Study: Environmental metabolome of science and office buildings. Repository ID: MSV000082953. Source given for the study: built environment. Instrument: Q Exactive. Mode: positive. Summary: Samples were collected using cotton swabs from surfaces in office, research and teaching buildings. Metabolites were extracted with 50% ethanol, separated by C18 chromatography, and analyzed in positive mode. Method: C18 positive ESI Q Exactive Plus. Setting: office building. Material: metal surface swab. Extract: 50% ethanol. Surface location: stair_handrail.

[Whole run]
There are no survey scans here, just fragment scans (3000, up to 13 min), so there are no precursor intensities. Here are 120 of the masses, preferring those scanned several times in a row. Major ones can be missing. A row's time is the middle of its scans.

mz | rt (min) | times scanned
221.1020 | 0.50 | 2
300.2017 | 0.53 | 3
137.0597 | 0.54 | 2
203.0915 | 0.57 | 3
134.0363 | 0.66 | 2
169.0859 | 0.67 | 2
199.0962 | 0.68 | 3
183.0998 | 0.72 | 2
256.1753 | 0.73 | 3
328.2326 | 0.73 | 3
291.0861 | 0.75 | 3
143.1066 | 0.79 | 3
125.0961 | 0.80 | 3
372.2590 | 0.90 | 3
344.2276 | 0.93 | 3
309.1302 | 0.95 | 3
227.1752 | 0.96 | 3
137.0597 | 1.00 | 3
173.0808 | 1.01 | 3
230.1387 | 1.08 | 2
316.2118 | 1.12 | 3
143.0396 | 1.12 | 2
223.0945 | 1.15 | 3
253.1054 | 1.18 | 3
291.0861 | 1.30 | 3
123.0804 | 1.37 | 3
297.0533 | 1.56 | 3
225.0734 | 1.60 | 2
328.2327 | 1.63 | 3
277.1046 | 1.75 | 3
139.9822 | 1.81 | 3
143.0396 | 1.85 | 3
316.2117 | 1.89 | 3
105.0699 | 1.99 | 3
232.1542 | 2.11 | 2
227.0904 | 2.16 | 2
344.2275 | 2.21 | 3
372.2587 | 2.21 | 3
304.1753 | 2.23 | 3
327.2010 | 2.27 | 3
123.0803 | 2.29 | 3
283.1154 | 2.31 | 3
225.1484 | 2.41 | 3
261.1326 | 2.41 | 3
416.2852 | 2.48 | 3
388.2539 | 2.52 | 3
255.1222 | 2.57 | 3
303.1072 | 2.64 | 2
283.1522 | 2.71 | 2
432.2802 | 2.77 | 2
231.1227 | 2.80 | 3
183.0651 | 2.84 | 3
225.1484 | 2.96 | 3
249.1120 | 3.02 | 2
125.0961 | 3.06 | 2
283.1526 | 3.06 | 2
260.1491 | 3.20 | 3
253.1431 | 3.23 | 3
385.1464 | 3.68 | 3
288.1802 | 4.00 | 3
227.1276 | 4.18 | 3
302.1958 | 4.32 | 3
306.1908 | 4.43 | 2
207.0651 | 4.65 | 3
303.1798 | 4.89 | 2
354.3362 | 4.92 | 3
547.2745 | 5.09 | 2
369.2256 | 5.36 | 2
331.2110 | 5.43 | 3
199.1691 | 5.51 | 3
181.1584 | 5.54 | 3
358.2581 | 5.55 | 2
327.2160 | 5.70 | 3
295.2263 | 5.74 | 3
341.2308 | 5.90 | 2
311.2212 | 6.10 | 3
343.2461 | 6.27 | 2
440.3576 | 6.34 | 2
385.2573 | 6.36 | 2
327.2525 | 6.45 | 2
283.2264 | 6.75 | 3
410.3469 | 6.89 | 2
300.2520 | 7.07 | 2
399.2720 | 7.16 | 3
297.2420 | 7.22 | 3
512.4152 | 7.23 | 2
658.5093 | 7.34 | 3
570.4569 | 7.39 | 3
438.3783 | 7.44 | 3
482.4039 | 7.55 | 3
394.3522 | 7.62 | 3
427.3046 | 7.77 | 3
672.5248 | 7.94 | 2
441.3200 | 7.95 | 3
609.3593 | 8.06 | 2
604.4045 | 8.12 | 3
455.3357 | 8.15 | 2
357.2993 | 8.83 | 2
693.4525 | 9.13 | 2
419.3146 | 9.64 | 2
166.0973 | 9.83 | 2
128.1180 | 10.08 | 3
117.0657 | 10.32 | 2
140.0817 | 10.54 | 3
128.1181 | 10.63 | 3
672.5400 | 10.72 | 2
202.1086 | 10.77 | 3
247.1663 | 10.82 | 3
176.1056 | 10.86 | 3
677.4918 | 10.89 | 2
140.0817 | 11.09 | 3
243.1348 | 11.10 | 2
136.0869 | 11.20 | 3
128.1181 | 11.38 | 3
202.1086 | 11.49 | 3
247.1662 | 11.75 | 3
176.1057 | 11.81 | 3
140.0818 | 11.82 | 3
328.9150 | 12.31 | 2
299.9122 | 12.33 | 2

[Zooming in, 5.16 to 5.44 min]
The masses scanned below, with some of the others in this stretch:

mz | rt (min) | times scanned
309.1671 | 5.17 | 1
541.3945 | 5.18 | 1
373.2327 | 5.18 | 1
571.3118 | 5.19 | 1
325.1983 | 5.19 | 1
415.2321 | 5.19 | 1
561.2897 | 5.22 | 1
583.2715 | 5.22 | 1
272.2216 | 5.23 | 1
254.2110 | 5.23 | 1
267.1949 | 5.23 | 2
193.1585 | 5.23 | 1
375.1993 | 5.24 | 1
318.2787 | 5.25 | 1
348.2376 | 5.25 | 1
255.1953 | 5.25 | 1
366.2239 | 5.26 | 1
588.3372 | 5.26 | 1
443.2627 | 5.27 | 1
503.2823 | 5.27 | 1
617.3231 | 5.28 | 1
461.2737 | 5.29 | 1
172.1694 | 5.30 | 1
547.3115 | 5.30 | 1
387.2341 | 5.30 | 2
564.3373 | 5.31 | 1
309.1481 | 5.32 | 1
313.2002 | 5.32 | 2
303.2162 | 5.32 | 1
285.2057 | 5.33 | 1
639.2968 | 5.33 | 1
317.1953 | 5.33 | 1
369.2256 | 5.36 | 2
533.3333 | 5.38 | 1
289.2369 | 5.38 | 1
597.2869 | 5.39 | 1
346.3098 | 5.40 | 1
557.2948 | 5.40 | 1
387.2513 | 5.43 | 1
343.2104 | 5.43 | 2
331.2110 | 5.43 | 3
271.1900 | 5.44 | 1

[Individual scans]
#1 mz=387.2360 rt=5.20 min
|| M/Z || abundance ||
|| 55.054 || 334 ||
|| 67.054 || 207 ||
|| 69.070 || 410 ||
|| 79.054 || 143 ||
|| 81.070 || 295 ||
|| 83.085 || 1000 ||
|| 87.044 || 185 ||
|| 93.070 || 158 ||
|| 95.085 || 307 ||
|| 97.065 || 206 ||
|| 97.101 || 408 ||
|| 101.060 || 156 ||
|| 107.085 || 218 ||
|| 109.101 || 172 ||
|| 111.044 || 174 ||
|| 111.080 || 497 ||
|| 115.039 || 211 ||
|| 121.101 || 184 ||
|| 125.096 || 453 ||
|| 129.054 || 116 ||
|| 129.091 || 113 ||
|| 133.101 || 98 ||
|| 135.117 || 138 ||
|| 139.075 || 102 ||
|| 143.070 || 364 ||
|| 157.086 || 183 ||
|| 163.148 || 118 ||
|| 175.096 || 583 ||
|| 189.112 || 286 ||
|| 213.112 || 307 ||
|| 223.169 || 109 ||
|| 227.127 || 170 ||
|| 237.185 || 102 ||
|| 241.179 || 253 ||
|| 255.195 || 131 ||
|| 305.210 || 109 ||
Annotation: Best ion formula, uncertain: C20H35O7+.
Assigned peaks: 55.054 = C4H7+; 67.054 = C5H7+; 69.070 = C5H9+; 79.054 = C6H7+; 81.070 = C6H9+; 83.085 = C6H11+; 87.044 = C4H7O2+; 93.070 = C7H9+; 95.085 = C7H11+; 97.065 = C6H9O+; 97.101 = C7H13+; 101.060 = C5H9O2+; 107.085 = C8H11+; 109.101 = C8H13+; 111.044 = C6H7O2+; 111.080 = C7H11O+; 115.039 = C5H7O3+; 121.101 = C9H13+; 125.096 = C8H13O+; 129.054 = C6H9O3+; 129.091 = C7H13O2+; 133.101 = C10H13+; 135.117 = C10H15+; 139.075 = C8H11O2+; 143.070 = C7H11O3+; 157.086 = C8H13O3+; 163.148 = C12H19+; 175.096 = C8H15O4+; 189.112 = C9H17O4+ loss of C11H18O3; 213.112 = C11H17O4+ loss of C9H18O3; 223.169 = C14H23O2+ loss of C6H12O5; 227.127 = C12H19O4+ loss of C8H16O3; 237.185 = C15H25O2+ loss of C5H10O5; 241.179 = C14H25O3+ loss of C6H10O4; 255.195 = C15H27O3+ loss of C5H8O4; 305.210 = C19H29O3+

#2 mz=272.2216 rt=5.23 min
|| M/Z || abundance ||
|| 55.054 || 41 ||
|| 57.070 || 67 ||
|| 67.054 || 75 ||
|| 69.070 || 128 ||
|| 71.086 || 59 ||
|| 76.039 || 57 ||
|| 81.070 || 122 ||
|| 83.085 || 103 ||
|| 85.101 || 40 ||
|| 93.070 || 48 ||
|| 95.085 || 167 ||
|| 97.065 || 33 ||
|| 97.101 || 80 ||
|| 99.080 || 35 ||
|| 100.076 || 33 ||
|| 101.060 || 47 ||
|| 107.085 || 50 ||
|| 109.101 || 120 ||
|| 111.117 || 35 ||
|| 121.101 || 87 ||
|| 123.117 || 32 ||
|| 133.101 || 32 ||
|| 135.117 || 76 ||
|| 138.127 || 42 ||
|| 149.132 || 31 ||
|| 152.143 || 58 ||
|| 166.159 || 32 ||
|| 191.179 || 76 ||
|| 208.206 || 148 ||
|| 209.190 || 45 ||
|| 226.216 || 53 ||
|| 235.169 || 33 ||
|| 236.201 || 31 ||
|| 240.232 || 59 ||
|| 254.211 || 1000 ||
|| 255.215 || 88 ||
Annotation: Likely formula C15H29NO3 ([M+H]+, ion C15H30NO3+).
Assigned peaks: 55.054 = C4H7+; 57.070 = C4H9+; 67.054 = C5H7+; 69.070 = C5H9+; 71.086 = C5H11+; 76.039 = C2H6NO2+ loss of C13H24O; 81.070 = C6H9+ loss of C9H21NO3; 83.085 = C6H11+ loss of C9H19NO3; 93.070 = C7H9+; 95.085 = C7H11+ loss of C8H19NO3; 97.101 = C7H13+ loss of C8H17NO3; 101.060 = C5H9O2+ loss of C10H21NO; 107.085 = C8H11+; 109.101 = C8H13+ loss of C7H17NO3; 121.101 = C9H13+; 135.117 = C10H15+; 138.127 = C9H16N+ loss of C6H14O3; 152.143 = C10H18N+ loss of C5H12O3; 191.179 = C14H23+; 208.206 = C14H26N+ loss of CH2O2 + H2O; 209.190 = C14H25O+ loss of CH5NO2; 226.216 = C14H28NO+ loss of CH2O2; 254.211 = C15H28NO2+ loss of H2O
Possible structures for C15H29NO3 [M+H]+ (probability): 15-amino-15-oxopentadecanoic acid, NC(=O)CCCCCCCCCCCCCC(=O)O (in silico), p=0.16; none of these, p=0.84

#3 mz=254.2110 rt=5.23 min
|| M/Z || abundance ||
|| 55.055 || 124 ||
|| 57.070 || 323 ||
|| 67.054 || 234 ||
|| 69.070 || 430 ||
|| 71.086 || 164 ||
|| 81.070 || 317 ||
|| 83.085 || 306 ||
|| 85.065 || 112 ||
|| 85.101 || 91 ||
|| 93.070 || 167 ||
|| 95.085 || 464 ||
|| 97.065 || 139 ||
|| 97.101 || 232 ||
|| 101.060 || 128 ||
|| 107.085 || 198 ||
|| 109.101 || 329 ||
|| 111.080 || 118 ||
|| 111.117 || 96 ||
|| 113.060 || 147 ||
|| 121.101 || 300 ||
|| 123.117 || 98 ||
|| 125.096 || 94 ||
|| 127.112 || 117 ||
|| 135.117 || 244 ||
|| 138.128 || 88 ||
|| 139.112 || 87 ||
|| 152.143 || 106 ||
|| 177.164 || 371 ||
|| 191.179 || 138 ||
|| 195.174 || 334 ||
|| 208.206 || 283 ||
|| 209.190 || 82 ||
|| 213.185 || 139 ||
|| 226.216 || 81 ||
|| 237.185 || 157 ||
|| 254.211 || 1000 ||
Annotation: Comes out with scan 2, and the two masses fit one molecule, C15H29NO3, as [M+H]+ there and [M+H-H2O]+ here. The ion is then C15H28NO2+.
Assigned peaks: 55.055 = C4H7+ loss of C11H21NO2; 57.070 = C4H9+ loss of C11H19NO2; 67.054 = C5H7+ loss of C10H21NO2; 69.070 = C5H9+ loss of C10H19NO2; 71.086 = C5H11+ loss of C10H17NO2; 81.070 = C6H9+ loss of C9H19NO2; 83.085 = C6H11+ loss of C9H17NO2; 85.065 = C5H9O+ loss of C10H19NO; 85.101 = C6H13+ loss of C9H15NO2; 93.070 = C7H9+ loss of C8H19NO2; 95.085 = C7H11+ loss of C8H17NO2; 97.065 = C6H9O+ loss of C9H19NO; 97.101 = C7H13+ loss of C8H15NO2; 101.060 = C5H9O2+ loss of C10H19N; 107.085 = C8H11+ loss of C7H17NO2; 109.101 = C8H13+ loss of C7H15NO2; 111.080 = C7H11O+ loss of C8H17NO; 111.117 = C8H15+ loss of C7H13NO2; 113.060 = C6H9O2+ loss of C9H19N; 121.101 = C9H13+ loss of C6H15NO2; 123.117 = C9H15+ loss of C6H13NO2; 125.096 = C8H13O+ loss of C7H15NO; 127.112 = C8H15O+ loss of C7H13NO; 135.117 = C10H15+ loss of C5H13NO2; 138.128 = C9H16N+ loss of C6H12O2; 139.112 = C9H15O+ loss of C6H13NO; 152.143 = C10H18N+ loss of C5H10O2; 177.164 = C13H21+ loss of C2H7NO2; 191.179 = C14H23+ loss of CH5NO2; 195.174 = C13H23O+ loss of C2H5NO; 208.206 = C14H26N+ loss of CH2O2; 209.190 = C14H25O+ loss of CH3NO; 213.185 = C13H25O2+ loss of C2H3N; 226.216 = C14H28NO+ loss of CO; 237.185 = C15H25O2+ loss of NH3; 254.211 = precursor

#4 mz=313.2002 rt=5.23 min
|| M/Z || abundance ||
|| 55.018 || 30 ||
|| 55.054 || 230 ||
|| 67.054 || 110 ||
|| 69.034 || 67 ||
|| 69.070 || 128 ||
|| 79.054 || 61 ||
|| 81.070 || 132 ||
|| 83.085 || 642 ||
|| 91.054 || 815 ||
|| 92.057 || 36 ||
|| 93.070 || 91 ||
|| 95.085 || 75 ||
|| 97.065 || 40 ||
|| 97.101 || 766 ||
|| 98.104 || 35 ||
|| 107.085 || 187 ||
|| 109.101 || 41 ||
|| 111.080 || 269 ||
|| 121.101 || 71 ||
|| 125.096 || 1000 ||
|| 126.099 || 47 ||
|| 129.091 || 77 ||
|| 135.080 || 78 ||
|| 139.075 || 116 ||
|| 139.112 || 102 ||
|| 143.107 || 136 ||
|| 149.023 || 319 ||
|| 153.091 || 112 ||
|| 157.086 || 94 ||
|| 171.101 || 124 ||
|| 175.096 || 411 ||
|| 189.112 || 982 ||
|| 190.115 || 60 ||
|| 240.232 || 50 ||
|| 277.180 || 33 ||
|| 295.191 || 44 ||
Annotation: Best ion formula, uncertain: C17H29O5+.
Assigned peaks: 55.054 = C4H7+; 67.054 = C5H7+; 69.034 = C4H5O+; 69.070 = C5H9+; 79.054 = C6H7+; 81.070 = C6H9+; 83.085 = C6H11+; 91.054 = C7H7+; 93.070 = C7H9+; 95.085 = C7H11+; 97.101 = C7H13+; 107.085 = C8H11+; 109.101 = C8H13+; 111.080 = C7H11O+; 121.101 = C9H13+ loss of C8H16O5; 125.096 = C8H13O+ loss of C9H16O4; 129.091 = C7H13O2+ loss of C10H16O3; 135.080 = C9H11O+ loss of C8H18O4; 139.075 = C8H11O2+ loss of C9H18O3; 139.112 = C9H15O+ loss of C8H14O4; 143.107 = C8H15O2+ loss of C9H14O3; 149.023 = C8H5O3+; 153.091 = C9H13O2+ loss of C8H16O3; 157.086 = C8H13O3+ loss of C9H16O2; 171.101 = C9H15O3+ loss of C8H14O2; 175.096 = C8H15O4+ loss of C9H14O; 189.112 = C9H17O4+ loss of C8H12O; 295.191 = C17H27O4+ loss of H2O

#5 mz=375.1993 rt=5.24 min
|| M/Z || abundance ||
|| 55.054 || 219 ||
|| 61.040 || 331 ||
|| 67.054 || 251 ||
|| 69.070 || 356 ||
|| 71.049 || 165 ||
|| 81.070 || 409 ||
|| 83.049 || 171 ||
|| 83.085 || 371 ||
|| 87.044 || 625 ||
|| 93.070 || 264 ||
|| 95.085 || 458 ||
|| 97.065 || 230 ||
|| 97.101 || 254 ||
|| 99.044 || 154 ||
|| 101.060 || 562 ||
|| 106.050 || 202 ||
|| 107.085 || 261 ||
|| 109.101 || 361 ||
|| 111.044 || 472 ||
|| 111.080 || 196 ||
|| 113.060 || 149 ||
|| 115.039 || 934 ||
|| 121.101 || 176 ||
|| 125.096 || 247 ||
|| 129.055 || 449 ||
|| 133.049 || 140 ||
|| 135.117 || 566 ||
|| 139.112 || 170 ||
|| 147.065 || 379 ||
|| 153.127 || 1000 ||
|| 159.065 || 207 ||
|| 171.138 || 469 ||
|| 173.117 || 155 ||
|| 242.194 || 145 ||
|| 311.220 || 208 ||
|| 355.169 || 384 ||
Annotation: Fragments with one fitting formula: 173.117 C9H17O3+, 171.138 C10H19O2+, 159.065 C7H11O4+, 153.127 C10H17O+, 147.065 C6H11O4+, 139.112 C9H15O+, 135.117 C10H15+, 133.049 C5H9O4+, 129.055 C6H9O3+, 125.096 C8H13O+, 121.101 C9H13+, 115.039 C5H7O3+, 113.060 C6H9O2+, 111.080 C7H11O+, 111.044 C6H7O2+, 109.101 C8H13+, 107.085 C8H11+, 106.050 C3H8NO3+, 101.060 C5H9O2+, 99.044 C5H7O2+, 97.101 C7H13+, 97.065 C6H9O+, 95.085 C7H11+, 93.070 C7H9+, 87.044 C4H7O2+, 83.085 C6H11+, 83.049 C5H7O+, 81.070 C6H9+, 71.049 C4H7O+, 69.070 C5H9+, 67.054 C5H7+, 55.054 C4H7+. No confident formula. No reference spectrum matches.

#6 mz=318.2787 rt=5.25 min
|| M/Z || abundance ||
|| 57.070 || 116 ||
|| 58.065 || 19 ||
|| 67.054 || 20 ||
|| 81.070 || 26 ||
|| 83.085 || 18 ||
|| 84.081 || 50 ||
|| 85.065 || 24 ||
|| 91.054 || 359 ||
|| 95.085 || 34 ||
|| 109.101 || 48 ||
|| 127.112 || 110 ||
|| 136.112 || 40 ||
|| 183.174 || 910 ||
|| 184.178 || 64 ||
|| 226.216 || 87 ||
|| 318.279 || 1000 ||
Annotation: Likely formula C21H36NO ([M]+, ion C21H36NO+). Class: Benzene and substituted derivatives.
Assigned peaks: 57.070 = C4H9+; 84.081 = C5H10N+; 91.054 = C7H7+; 109.101 = C8H13+; 127.112 = C8H15O+ loss of C13H21N; 136.112 = C9H14N+ loss of C12H22O; 183.174 = C12H23O+ loss of C9H13N; 226.216 = C14H28NO+ loss of C7H8; 318.279 = precursor
Possible structures for C21H36NO [M]+ (probability): CCCCCCCC(=O)CCCC[N+](C)(C)Cc1ccccc1 (in silico), p=0.19; none of these, p=0.81

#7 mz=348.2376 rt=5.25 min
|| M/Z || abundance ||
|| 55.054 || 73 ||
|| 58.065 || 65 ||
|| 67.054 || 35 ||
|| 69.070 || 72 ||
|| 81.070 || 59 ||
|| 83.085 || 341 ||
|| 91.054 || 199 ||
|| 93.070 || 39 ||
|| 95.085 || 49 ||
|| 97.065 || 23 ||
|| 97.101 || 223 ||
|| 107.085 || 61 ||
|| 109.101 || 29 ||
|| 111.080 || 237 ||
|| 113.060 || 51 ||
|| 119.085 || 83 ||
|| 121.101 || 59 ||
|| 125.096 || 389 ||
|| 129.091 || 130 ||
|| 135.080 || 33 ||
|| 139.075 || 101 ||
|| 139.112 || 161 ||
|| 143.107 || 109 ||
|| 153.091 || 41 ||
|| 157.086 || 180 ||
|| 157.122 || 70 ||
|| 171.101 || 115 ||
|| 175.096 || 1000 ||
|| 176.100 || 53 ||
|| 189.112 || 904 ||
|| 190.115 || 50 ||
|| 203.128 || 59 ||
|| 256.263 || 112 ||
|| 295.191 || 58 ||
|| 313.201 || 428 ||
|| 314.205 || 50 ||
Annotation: Likely formula C17H30O6 ([M+NH4]+, ion C17H34NO6+).
Assigned peaks: 55.054 = C4H7+; 69.070 = C5H9+; 81.070 = C6H9+; 83.085 = C6H11+; 91.054 = C7H7+; 95.085 = C7H11+; 97.101 = C7H13+; 107.085 = C8H11+; 111.080 = C7H11O+; 113.060 = C6H9O2+; 119.085 = C9H11+; 121.101 = C9H13+; 125.096 = C8H13O+; 129.091 = C7H13O2+; 139.075 = C8H11O2+; 139.112 = C9H15O+; 143.107 = C8H15O2+; 153.091 = C9H13O2+; 157.086 = C8H13O3+ loss of C9H21NO3; 157.122 = C9H17O2+ loss of C8H17NO4; 171.101 = C9H15O3+ loss of C8H19NO3; 175.096 = C8H15O4+ loss of C9H19NO2; 189.112 = C9H17O4+ loss of C8H17NO2; 203.128 = C10H19O4+ loss of C7H15NO2; 295.191 = C17H27O4+ loss of 2 H2O + NH3; 313.201 = C17H29O5+ loss of H2O + NH3

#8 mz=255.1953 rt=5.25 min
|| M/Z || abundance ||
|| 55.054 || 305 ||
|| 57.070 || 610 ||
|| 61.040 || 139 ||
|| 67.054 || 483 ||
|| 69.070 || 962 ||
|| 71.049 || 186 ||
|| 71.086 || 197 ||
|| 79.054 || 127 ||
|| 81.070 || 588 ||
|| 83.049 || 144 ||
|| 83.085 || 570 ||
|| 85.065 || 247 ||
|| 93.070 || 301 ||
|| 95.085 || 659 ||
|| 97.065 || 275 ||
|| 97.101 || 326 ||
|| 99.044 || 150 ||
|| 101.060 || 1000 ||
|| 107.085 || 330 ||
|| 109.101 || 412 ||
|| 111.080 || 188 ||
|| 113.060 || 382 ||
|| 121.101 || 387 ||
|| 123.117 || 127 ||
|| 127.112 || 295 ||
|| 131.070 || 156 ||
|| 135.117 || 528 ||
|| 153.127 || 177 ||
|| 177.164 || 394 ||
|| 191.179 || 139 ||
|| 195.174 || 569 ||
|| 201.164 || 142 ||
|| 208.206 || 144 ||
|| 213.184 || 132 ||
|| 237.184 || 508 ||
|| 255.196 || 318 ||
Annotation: The ion is C15H27O3+.
Assigned peaks: 55.054 = C4H7+; 57.070 = C4H9+ loss of C11H18O3; 67.054 = C5H7+ loss of C10H20O3; 69.070 = C5H9+ loss of C10H18O3; 71.049 = C4H7O+ loss of C11H20O2; 71.086 = C5H11+ loss of C10H16O3; 79.054 = C6H7+ loss of C9H20O3; 81.070 = C6H9+ loss of C9H18O3; 83.049 = C5H7O+ loss of C10H20O2; 83.085 = C6H11+ loss of C9H16O3; 85.065 = C5H9O+ loss of C10H18O2; 93.070 = C7H9+ loss of C8H18O3; 95.085 = C7H11+ loss of C8H16O3; 97.065 = C6H9O+ loss of C9H18O2; 97.101 = C7H13+ loss of C8H14O3; 99.044 = C5H7O2+ loss of C10H20O; 101.060 = C5H9O2+ loss of C10H18O; 107.085 = C8H11+ loss of C7H16O3; 109.101 = C8H13+ loss of C7H14O3; 111.080 = C7H11O+ loss of C8H16O2; 113.060 = C6H9O2+ loss of C9H18O; 121.101 = C9H13+ loss of C6H14O3; 123.117 = C9H15+ loss of C6H12O3; 127.112 = C8H15O+ loss of C7H12O2; 131.070 = C6H11O3+ loss of C9H16; 135.117 = C10H15+ loss of C5H12O3; 153.127 = C10H17O+ loss of C5H10O2; 177.164 = C13H21+ loss of C2H6O3; 191.179 = C14H23+ loss of CH2O2 + H2O; 195.174 = C13H23O+ loss of C2H4O2; 201.164 = C15H21+ loss of 3 H2O; 213.184 = C13H25O2+ loss of C2H2O; 237.184 = C15H25O2+ loss of H2O; 255.196 = precursor

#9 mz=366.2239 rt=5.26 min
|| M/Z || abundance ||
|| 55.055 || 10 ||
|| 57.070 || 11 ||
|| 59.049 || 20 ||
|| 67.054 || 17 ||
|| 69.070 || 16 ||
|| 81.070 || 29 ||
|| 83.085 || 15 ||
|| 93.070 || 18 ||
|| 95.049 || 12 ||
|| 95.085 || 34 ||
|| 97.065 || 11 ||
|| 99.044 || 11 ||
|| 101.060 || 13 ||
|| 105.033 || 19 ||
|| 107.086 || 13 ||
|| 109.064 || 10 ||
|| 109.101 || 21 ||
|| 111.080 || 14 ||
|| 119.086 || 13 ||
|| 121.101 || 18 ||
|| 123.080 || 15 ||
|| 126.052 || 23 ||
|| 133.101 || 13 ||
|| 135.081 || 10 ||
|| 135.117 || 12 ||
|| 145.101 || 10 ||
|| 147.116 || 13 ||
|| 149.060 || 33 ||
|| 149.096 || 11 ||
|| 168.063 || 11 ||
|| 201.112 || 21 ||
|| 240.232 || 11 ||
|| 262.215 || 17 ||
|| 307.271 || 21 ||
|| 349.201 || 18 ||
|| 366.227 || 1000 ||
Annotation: Best ion formula, uncertain: C18H33NNaO5+. Another ion of the same compound would help confirm this.
Assigned peaks: 55.055 = C4H7+; 57.070 = C4H9+; 59.049 = C3H7O+; 67.054 = C5H7+; 69.070 = C5H9+; 81.070 = C6H9+; 83.085 = C6H11+; 93.070 = C7H9+; 95.049 = C6H7O+; 95.085 = C7H11+; 97.065 = C6H9O+; 99.044 = C5H7O2+; 101.060 = C5H9O2+; 105.033 = C7H5O+; 107.086 = C8H11+; 109.064 = C7H9O+; 109.101 = C8H13+; 111.080 = C7H11O+; 119.086 = C9H11+; 121.101 = C9H13+; 123.080 = C8H11O+; 126.052 = C4H9NNaO2+; 133.101 = C10H13+; 135.081 = C9H11O+; 135.117 = C10H15+; 145.101 = C11H13+; 147.116 = C11H15+; 149.060 = C9H9O2+; 149.096 = C10H13O+; 168.063 = C6H11NNaO3+ loss of C12H22O2; 201.112 = C10H17O4+ loss of C8H16NNaO; 240.232 = C15H30NO+ loss of C3H3NaO4; 262.215 = C15H29NNaO+ loss of C3H4O4; 366.227 = precursor

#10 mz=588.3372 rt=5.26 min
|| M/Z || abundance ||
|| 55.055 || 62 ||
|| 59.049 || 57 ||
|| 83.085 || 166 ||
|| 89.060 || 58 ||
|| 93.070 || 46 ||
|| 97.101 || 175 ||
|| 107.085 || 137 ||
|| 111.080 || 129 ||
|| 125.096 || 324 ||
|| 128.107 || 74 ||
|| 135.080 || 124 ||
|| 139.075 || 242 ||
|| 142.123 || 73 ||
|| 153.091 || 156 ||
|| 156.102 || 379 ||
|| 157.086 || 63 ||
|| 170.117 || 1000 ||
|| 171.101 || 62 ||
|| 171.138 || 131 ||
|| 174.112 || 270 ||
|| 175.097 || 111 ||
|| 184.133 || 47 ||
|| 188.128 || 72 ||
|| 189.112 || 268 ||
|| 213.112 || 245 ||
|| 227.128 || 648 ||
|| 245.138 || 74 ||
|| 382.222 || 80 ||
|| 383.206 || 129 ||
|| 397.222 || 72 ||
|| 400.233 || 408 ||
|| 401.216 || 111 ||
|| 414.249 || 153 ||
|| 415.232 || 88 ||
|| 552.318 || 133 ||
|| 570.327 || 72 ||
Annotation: Best ion formula, uncertain: C29H50NO11+.
Assigned peaks: 55.055 = C4H7+; 59.049 = C3H7O+; 83.085 = C6H11+; 89.060 = C4H9O2+; 93.070 = C7H9+; 97.101 = C7H13+; 107.085 = C8H11+; 111.080 = C7H11O+; 125.096 = C8H13O+; 128.107 = C7H14NO+; 135.080 = C9H11O+; 139.075 = C8H11O2+; 142.123 = C8H16NO+; 153.091 = C9H13O2+; 156.102 = C8H14NO2+; 157.086 = C8H13O3+; 170.117 = C9H16NO2+; 171.101 = C9H15O3+; 171.138 = C10H19O2+; 174.112 = C8H16NO3+; 175.097 = C8H15O4+; 184.133 = C10H18NO2+; 188.128 = C9H18NO3+; 189.112 = C9H17O4+; 213.112 = C11H17O4+; 227.128 = C12H19O4+; 245.138 = C12H21O5+; 382.222 = C20H32NO6+; 383.206 = C20H31O7+; 397.222 = C21H33O7+ loss of C8H17NO4; 400.233 = C20H34NO7+ loss of C9H16O4; 401.216 = C20H33O8+ loss of C9H17NO3; 414.249 = C21H36NO7+ loss of C8H14O4; 415.232 = C21H35O8+ loss of C8H15NO3; 552.318 = C29H46NO9+ loss of 2 H2O; 570.327 = C29H48NO10+ loss of H2O

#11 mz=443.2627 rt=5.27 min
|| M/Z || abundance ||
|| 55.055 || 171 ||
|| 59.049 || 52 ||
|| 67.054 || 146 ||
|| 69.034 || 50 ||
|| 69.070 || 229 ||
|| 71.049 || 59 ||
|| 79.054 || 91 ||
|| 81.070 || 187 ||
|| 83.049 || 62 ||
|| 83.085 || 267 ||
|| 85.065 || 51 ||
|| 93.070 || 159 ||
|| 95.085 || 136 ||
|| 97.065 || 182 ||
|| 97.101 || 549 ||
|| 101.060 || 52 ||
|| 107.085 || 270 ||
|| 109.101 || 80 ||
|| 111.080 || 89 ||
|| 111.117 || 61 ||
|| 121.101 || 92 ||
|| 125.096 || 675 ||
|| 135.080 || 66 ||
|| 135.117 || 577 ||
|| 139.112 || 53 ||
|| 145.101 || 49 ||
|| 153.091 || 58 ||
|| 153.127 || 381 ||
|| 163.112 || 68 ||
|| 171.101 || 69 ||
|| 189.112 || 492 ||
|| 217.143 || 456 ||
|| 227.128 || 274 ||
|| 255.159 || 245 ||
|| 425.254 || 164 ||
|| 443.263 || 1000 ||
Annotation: The ion is C23H39O8+. May be an in-source fragment.
Assigned peaks: 55.055 = C4H7+; 59.049 = C3H7O+; 67.054 = C5H7+; 69.034 = C4H5O+; 69.070 = C5H9+; 71.049 = C4H7O+; 79.054 = C6H7+; 81.070 = C6H9+; 83.049 = C5H7O+; 83.085 = C6H11+; 85.065 = C5H9O+; 93.070 = C7H9+; 95.085 = C7H11+; 97.065 = C6H9O+; 97.101 = C7H13+; 101.060 = C5H9O2+; 107.085 = C8H11+; 109.101 = C8H13+; 111.080 = C7H11O+; 111.117 = C8H15+; 121.101 = C9H13+; 125.096 = C8H13O+; 135.080 = C9H11O+; 135.117 = C10H15+; 139.112 = C9H15O+; 145.101 = C11H13+; 153.091 = C9H13O2+; 153.127 = C10H17O+; 163.112 = C11H15O+; 171.101 = C9H15O3+; 189.112 = C9H17O4+; 217.143 = C11H21O4+; 227.128 = C12H19O4+; 255.159 = C14H23O4+ loss of C9H16O4; 425.254 = C23H37O7+ loss of H2O; 443.263 = precursor

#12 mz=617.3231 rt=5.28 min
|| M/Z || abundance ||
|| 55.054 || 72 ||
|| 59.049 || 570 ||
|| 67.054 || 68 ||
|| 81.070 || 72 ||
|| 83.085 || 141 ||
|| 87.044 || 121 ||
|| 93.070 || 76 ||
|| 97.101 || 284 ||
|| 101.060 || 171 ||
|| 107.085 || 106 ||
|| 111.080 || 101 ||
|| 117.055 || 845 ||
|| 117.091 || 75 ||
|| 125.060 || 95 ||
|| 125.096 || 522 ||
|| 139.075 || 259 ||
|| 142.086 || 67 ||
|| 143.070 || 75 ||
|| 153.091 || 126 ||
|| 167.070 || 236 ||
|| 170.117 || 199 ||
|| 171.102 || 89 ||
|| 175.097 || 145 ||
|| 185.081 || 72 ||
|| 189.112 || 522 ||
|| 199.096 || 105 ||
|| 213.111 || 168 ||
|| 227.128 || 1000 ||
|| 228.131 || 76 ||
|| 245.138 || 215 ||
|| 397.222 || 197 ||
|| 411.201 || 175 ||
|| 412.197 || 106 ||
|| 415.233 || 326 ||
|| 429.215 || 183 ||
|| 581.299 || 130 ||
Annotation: Fragments with one fitting formula: 171.102 C9H15O3+, 170.117 C9H16NO2+, 143.070 C7H11O3+, 142.086 C7H12NO2+, 125.096 C8H13O+, 125.060 C7H9O2+, 117.091 C6H13O2+, 117.055 C5H9O3+, 111.080 C7H11O+, 107.085 C8H11+, 101.060 C5H9O2+, 97.101 C7H13+, 93.070 C7H9+, 87.044 C4H7O2+, 83.085 C6H11+, 81.070 C6H9+, 67.054 C5H7+, 59.049 C3H7O+, 55.054 C4H7+. No confident formula. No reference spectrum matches.

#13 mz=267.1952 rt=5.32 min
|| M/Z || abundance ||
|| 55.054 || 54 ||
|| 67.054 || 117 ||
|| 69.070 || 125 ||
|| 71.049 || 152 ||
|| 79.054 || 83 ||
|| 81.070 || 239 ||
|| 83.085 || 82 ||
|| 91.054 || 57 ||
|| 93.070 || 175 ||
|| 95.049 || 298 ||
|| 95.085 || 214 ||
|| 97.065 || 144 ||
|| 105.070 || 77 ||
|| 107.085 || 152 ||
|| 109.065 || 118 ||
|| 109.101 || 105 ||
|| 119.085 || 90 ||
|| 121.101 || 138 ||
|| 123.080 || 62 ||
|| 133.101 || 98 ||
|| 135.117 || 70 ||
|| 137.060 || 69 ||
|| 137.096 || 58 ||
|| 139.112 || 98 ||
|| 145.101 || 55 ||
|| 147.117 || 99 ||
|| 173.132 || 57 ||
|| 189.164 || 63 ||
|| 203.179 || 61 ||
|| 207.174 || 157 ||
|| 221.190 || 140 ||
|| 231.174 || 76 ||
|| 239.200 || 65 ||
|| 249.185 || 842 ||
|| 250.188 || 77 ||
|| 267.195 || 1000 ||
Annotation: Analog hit: FA 18:2;O3 | [M+H-2H2O]+ | delta -26.0157 | -C2H2. 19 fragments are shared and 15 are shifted. That gives C16H27O3+. The link is tentative.
Assigned peaks: 55.054 = C4H7+; 67.054 = C5H7+; 69.070 = C5H9+ loss of C11H18O3; 71.049 = C4H7O+ loss of C12H20O2; 79.054 = C6H7+ loss of C10H20O3; 81.070 = C6H9+ loss of C10H18O3; 83.085 = C6H11+ loss of C10H16O3; 91.054 = C7H7+ loss of C9H20O3; 93.070 = C7H9+ loss of C9H18O3; 95.049 = C6H7O+ loss of C10H20O2; 95.085 = C7H11+ loss of C9H16O3; 97.065 = C6H9O+ loss of C10H18O2; 105.070 = C8H9+ loss of C8H18O3; 107.085 = C8H11+ loss of C8H16O3; 109.065 = C7H9O+ loss of C9H18O2; 109.101 = C8H13+ loss of C8H14O3; 119.085 = C9H11+ loss of C7H16O3; 121.101 = C9H13+ loss of C7H14O3; 123.080 = C8H11O+ loss of C8H16O2; 133.101 = C10H13+ loss of C6H14O3; 135.117 = C10H15+ loss of C6H12O3; 137.096 = C9H13O+ loss of C7H14O2; 145.101 = C11H13+; 147.117 = C11H15+ loss of C5H12O3; 173.132 = C13H17+; 203.179 = C15H23+ loss of CH2O2 + H2O; 221.190 = C15H25O+ loss of CH2O2; 231.174 = C16H23O+ loss of 2 H2O; 249.185 = C16H25O2+ loss of H2O; 267.195 = precursor

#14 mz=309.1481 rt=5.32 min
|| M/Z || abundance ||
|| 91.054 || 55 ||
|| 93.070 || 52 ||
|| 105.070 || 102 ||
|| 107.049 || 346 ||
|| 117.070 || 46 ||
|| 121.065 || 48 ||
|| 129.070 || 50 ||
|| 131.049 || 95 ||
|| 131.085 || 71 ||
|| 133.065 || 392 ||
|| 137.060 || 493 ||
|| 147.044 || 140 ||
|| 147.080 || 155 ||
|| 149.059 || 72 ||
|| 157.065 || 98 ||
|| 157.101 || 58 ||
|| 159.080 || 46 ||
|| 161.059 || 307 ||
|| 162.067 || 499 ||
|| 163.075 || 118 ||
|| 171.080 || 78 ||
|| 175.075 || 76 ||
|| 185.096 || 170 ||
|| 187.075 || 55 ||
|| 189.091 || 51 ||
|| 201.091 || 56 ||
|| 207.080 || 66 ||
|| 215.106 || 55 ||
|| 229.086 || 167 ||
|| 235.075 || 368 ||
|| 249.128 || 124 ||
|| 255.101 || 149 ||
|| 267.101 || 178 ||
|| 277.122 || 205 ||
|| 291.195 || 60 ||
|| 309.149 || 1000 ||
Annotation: The ion is C20H21O3+.
Assigned peaks: 91.054 = C7H7+; 93.070 = C7H9+; 105.070 = C8H9+; 107.049 = C7H7O+; 117.070 = C9H9+ loss of C11H12O3; 121.065 = C8H9O+ loss of C12H12O2; 129.070 = C10H9+ loss of C10H12O3; 131.049 = C9H7O+ loss of C11H14O2; 131.085 = C10H11+ loss of C10H10O3; 133.065 = C9H9O+ loss of C11H12O2; 137.060 = C8H9O2+ loss of C12H12O; 147.044 = C9H7O2+ loss of C11H14O; 147.080 = C10H11O+ loss of C10H10O2; 149.059 = C9H9O2+ loss of C11H12O; 157.065 = C11H9O+ loss of C9H12O2; 157.101 = C12H13+ loss of C8H8O3; 159.080 = C11H11O+ loss of C9H10O2; 161.059 = C10H9O2+ loss of C10H12O; 162.067 = C10H10O2+•; 163.075 = C10H11O2+ loss of C10H10O; 171.080 = C12H11O+ loss of C8H10O2; 175.075 = C11H11O2+ loss of C9H10O; 185.096 = C13H13O+ loss of C7H8O2; 187.075 = C12H11O2+ loss of C8H10O; 189.091 = C12H13O2+ loss of C8H8O; 201.091 = C13H13O2+ loss of C7H8O; 207.080 = C15H11O+ loss of C5H10O2; 215.106 = C14H15O2+ loss of C6H6O; 229.086 = C14H13O3+ loss of C6H8; 235.075 = C16H11O2+ loss of C4H10O; 249.128 = C18H17O+ loss of C2H4O2; 255.101 = C16H15O3+ loss of C4H6; 267.101 = C17H15O3+ loss of C3H6; 277.122 = C19H17O2+ loss of CH4O; 309.149 = precursor

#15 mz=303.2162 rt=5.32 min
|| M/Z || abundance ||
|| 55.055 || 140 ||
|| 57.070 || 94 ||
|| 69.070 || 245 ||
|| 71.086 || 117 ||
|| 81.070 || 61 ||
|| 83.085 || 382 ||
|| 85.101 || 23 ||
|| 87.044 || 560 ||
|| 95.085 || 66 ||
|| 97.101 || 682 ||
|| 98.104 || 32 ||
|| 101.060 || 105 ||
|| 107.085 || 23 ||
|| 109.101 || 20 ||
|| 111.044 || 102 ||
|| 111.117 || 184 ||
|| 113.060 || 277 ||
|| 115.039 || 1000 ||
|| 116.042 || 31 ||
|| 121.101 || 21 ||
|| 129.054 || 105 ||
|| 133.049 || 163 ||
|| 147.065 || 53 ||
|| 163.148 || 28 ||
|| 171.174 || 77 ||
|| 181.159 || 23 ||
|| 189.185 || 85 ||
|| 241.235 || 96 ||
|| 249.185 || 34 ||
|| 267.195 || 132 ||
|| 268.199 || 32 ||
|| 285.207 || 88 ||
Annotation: Likely formula C16H30O5 ([M+H]+, ion C16H31O5+).
Assigned peaks: 55.055 = C4H7+; 57.070 = C4H9+; 69.070 = C5H9+; 71.086 = C5H11+; 81.070 = C6H9+; 83.085 = C6H11+; 87.044 = C4H7O2+; 95.085 = C7H11+; 97.101 = C7H13+; 101.060 = C5H9O2+; 111.044 = C6H7O2+; 111.117 = C8H15+ loss of C8H16O5; 113.060 = C6H9O2+ loss of C10H22O3; 115.039 = C5H7O3+ loss of C11H24O2; 129.054 = C6H9O3+ loss of C10H22O2; 133.049 = C5H9O4+ loss of C11H22O; 147.065 = C6H11O4+ loss of C10H20O; 171.174 = C11H23O+ loss of C5H8O4; 189.185 = C11H25O2+ loss of C5H6O3; 267.195 = C16H27O3+ loss of 2 H2O; 285.207 = C16H29O4+ loss of H2O

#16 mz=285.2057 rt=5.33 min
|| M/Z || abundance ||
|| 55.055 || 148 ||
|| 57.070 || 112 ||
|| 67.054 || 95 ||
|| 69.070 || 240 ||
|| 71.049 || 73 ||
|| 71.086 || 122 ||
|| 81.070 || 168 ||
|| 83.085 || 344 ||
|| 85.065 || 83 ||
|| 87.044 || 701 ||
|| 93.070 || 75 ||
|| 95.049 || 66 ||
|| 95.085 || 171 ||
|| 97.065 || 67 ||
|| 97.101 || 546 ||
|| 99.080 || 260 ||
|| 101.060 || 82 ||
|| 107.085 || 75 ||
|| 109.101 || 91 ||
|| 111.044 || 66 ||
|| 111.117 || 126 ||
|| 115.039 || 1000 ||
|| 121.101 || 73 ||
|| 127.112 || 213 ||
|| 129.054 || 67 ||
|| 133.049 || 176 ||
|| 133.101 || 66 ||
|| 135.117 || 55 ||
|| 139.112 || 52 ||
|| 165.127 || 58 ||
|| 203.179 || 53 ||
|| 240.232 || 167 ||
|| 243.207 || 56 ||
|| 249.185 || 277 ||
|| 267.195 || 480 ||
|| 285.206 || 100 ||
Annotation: Appears at about the same time as scan 15, and together they fit one molecule, C16H30O5, as [M+H]+ there and [M+H-H2O]+ here. The ion is then C16H29O4+.
Assigned peaks: 55.055 = C4H7+; 57.070 = C4H9+; 67.054 = C5H7+; 69.070 = C5H9+; 71.049 = C4H7O+; 71.086 = C5H11+; 81.070 = C6H9+; 83.085 = C6H11+; 85.065 = C5H9O+; 87.044 = C4H7O2+ loss of C12H22O2; 93.070 = C7H9+ loss of C9H20O4; 95.049 = C6H7O+ loss of C10H22O3; 95.085 = C7H11+ loss of C9H18O4; 97.065 = C6H9O+ loss of C10H20O3; 97.101 = C7H13+ loss of C9H16O4; 99.080 = C6H11O+ loss of C10H18O3; 101.060 = C5H9O2+ loss of C11H20O2; 107.085 = C8H11+ loss of C8H18O4; 109.101 = C8H13+ loss of C8H16O4; 111.044 = C6H7O2+ loss of C10H22O2; 111.117 = C8H15+ loss of C8H14O4; 115.039 = C5H7O3+ loss of C11H22O; 121.101 = C9H13+ loss of C7H16O4; 127.112 = C8H15O+ loss of C8H14O3; 129.054 = C6H9O3+ loss of C10H20O; 133.049 = C5H9O4+ loss of C11H20; 133.101 = C10H13+; 135.117 = C10H15+ loss of C6H14O4; 139.112 = C9H15O+ loss of C7H14O3; 165.127 = C11H17O+ loss of C5H12O3; 203.179 = C15H23+; 249.185 = C16H25O2+ loss of 2 H2O; 267.195 = C16H27O3+ loss of H2O; 285.206 = precursor

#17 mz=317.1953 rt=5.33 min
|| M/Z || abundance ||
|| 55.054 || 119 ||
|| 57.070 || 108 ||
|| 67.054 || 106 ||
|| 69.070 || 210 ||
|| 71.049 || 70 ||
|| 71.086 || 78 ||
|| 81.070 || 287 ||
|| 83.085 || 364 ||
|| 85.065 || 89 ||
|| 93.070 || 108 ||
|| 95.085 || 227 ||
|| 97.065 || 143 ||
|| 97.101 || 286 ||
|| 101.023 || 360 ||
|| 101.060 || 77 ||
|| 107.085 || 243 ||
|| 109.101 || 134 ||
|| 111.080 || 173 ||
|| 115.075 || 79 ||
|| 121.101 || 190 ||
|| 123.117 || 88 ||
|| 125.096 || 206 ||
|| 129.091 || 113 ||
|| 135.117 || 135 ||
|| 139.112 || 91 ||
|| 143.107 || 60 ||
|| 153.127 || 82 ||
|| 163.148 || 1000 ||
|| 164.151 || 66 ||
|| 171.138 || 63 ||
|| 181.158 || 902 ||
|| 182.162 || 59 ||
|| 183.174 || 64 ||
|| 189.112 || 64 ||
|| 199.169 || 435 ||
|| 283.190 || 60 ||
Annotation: Likely formula C16H28O6 ([M+H]+, ion C16H29O6+). Class: Fatty Acyls.
Assigned peaks: 55.054 = C4H7+; 57.070 = C4H9+; 67.054 = C5H7+; 69.070 = C5H9+; 71.049 = C4H7O+; 71.086 = C5H11+; 81.070 = C6H9+; 83.085 = C6H11+; 85.065 = C5H9O+; 93.070 = C7H9+; 95.085 = C7H11+; 97.065 = C6H9O+; 97.101 = C7H13+; 101.023 = C4H5O3+; 101.060 = C5H9O2+; 107.085 = C8H11+; 109.101 = C8H13+; 111.080 = C7H11O+; 115.075 = C6H11O2+; 121.101 = C9H13+ loss of C7H16O6; 123.117 = C9H15+ loss of C7H14O6; 125.096 = C8H13O+ loss of C8H16O5; 129.091 = C7H13O2+ loss of C9H16O4; 135.117 = C10H15+ loss of C6H14O6; 139.112 = C9H15O+ loss of C7H14O5; 143.107 = C8H15O2+ loss of C8H14O4; 153.127 = C10H17O+ loss of C6H12O5; 163.148 = C12H19+ loss of C4H10O6; 171.138 = C10H19O2+ loss of C6H10O4; 181.158 = C12H21O+ loss of C4H8O5; 183.174 = C12H23O+ loss of C4H6O5; 189.112 = C9H17O4+ loss of C7H12O2; 199.169 = C12H23O2+ loss of C4H6O4
Possible structures for C16H28O6 [M+H]+ (probability): 12-(3-carboxypropanoyloxy)dodecanoic acid, O=C(O)CCCCCCCCCCCOC(=O)CCC(=O)O, p=0.20; none of these, p=0.80

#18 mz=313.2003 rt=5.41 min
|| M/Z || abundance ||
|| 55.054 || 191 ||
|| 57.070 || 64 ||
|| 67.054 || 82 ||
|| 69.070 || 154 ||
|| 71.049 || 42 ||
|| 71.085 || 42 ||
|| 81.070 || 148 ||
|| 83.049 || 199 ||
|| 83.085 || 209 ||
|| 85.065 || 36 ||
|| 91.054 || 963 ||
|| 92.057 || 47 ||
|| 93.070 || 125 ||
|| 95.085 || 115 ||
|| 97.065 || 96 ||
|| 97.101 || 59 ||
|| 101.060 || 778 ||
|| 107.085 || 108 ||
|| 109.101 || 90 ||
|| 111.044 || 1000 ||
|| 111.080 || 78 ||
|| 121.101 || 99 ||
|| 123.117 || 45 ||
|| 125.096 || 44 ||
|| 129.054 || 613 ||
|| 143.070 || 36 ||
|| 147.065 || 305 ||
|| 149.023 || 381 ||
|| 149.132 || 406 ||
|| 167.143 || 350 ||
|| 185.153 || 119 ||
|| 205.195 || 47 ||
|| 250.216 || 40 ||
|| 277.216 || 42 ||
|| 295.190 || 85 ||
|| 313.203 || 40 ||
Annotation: The ion is C17H29O5+.
Assigned peaks: 55.054 = C4H7+; 57.070 = C4H9+; 67.054 = C5H7+; 69.070 = C5H9+; 71.049 = C4H7O+; 71.085 = C5H11+; 81.070 = C6H9+; 83.049 = C5H7O+; 83.085 = C6H11+; 91.054 = C7H7+; 93.070 = C7H9+; 95.085 = C7H11+; 97.065 = C6H9O+; 97.101 = C7H13+; 101.060 = C5H9O2+; 107.085 = C8H11+; 109.101 = C8H13+; 111.044 = C6H7O2+; 111.080 = C7H11O+; 121.101 = C9H13+ loss of C8H16O5; 123.117 = C9H15+ loss of C8H14O5; 125.096 = C8H13O+ loss of C9H16O4; 129.054 = C6H9O3+ loss of C11H20O2; 147.065 = C6H11O4+ loss of C11H18O; 149.023 = C8H5O3+; 149.132 = C11H17+ loss of C6H12O5; 167.143 = C11H19O+ loss of C6H10O4; 185.153 = C11H21O2+ loss of C6H8O3; 205.195 = C15H25+ loss of C2H4O5; 295.190 = C17H27O4+ loss of H2O; 313.203 = precursor

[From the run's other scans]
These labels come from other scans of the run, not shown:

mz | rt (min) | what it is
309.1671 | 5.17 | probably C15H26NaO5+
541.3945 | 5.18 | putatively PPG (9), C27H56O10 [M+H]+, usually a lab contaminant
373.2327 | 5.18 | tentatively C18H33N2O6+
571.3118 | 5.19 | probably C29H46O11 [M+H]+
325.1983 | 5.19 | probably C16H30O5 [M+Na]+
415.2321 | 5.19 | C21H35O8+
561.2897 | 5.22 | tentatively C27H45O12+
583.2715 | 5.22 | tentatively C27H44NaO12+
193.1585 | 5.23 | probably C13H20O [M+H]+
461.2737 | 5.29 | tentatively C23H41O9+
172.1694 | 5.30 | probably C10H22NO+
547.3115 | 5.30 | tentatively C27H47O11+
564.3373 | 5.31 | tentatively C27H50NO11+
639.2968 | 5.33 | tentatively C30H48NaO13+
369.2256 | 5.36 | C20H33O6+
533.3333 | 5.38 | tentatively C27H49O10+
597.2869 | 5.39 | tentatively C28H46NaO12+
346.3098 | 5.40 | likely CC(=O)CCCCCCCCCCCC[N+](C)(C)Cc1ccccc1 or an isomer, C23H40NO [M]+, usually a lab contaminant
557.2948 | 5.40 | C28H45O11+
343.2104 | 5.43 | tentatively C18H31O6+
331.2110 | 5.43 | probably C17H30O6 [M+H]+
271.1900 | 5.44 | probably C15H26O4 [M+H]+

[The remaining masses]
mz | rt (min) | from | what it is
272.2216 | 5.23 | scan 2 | probably C15H29NO3 [M+H]+
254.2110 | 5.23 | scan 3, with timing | probably [M+H-H2O]+ of the molecule that gives 272.2216 (C15H29NO3)
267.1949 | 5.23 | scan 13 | C16H27O3+
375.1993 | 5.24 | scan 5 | unlabelled
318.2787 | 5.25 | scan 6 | probably C21H36NO [M]+
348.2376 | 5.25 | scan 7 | probably C17H30O6 [M+NH4]+
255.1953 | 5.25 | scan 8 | C15H27O3+
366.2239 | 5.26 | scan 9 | tentatively C18H33NNaO5+
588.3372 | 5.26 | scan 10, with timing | probably [M+NH4]+ of the molecule that gives 571.3118 (C29H46O11)
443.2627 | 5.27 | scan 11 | C23H39O8+
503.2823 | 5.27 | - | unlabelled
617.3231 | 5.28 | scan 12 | unlabelled
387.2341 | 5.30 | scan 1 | tentatively C20H35O7+
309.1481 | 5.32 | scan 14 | C20H21O3+
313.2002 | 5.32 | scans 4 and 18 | tentatively C17H29O5+
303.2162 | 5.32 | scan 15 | probably C16H30O5 [M+H]+
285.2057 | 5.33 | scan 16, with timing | probably [M+H-H2O]+ of the molecule that gives 303.2162 (C16H30O5)
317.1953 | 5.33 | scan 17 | probably C16H28O6 [M+H]+
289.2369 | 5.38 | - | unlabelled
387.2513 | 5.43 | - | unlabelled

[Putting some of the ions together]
- At 5.19 min, 2 masses probably come from one molecule, C29H46O11: 571.3118 [M+H]+ and 588.3372 [M+NH4]+.
- At 5.23 min, 2 masses probably come from one molecule, C15H29NO3: 272.2216 [M+H]+ and 254.2110 [M+H-H2O]+.
- At 5.32 min, 2 masses probably come from one molecule, C16H30O5: 303.2162 [M+H]+ and 285.2057 [M+H-H2O]+.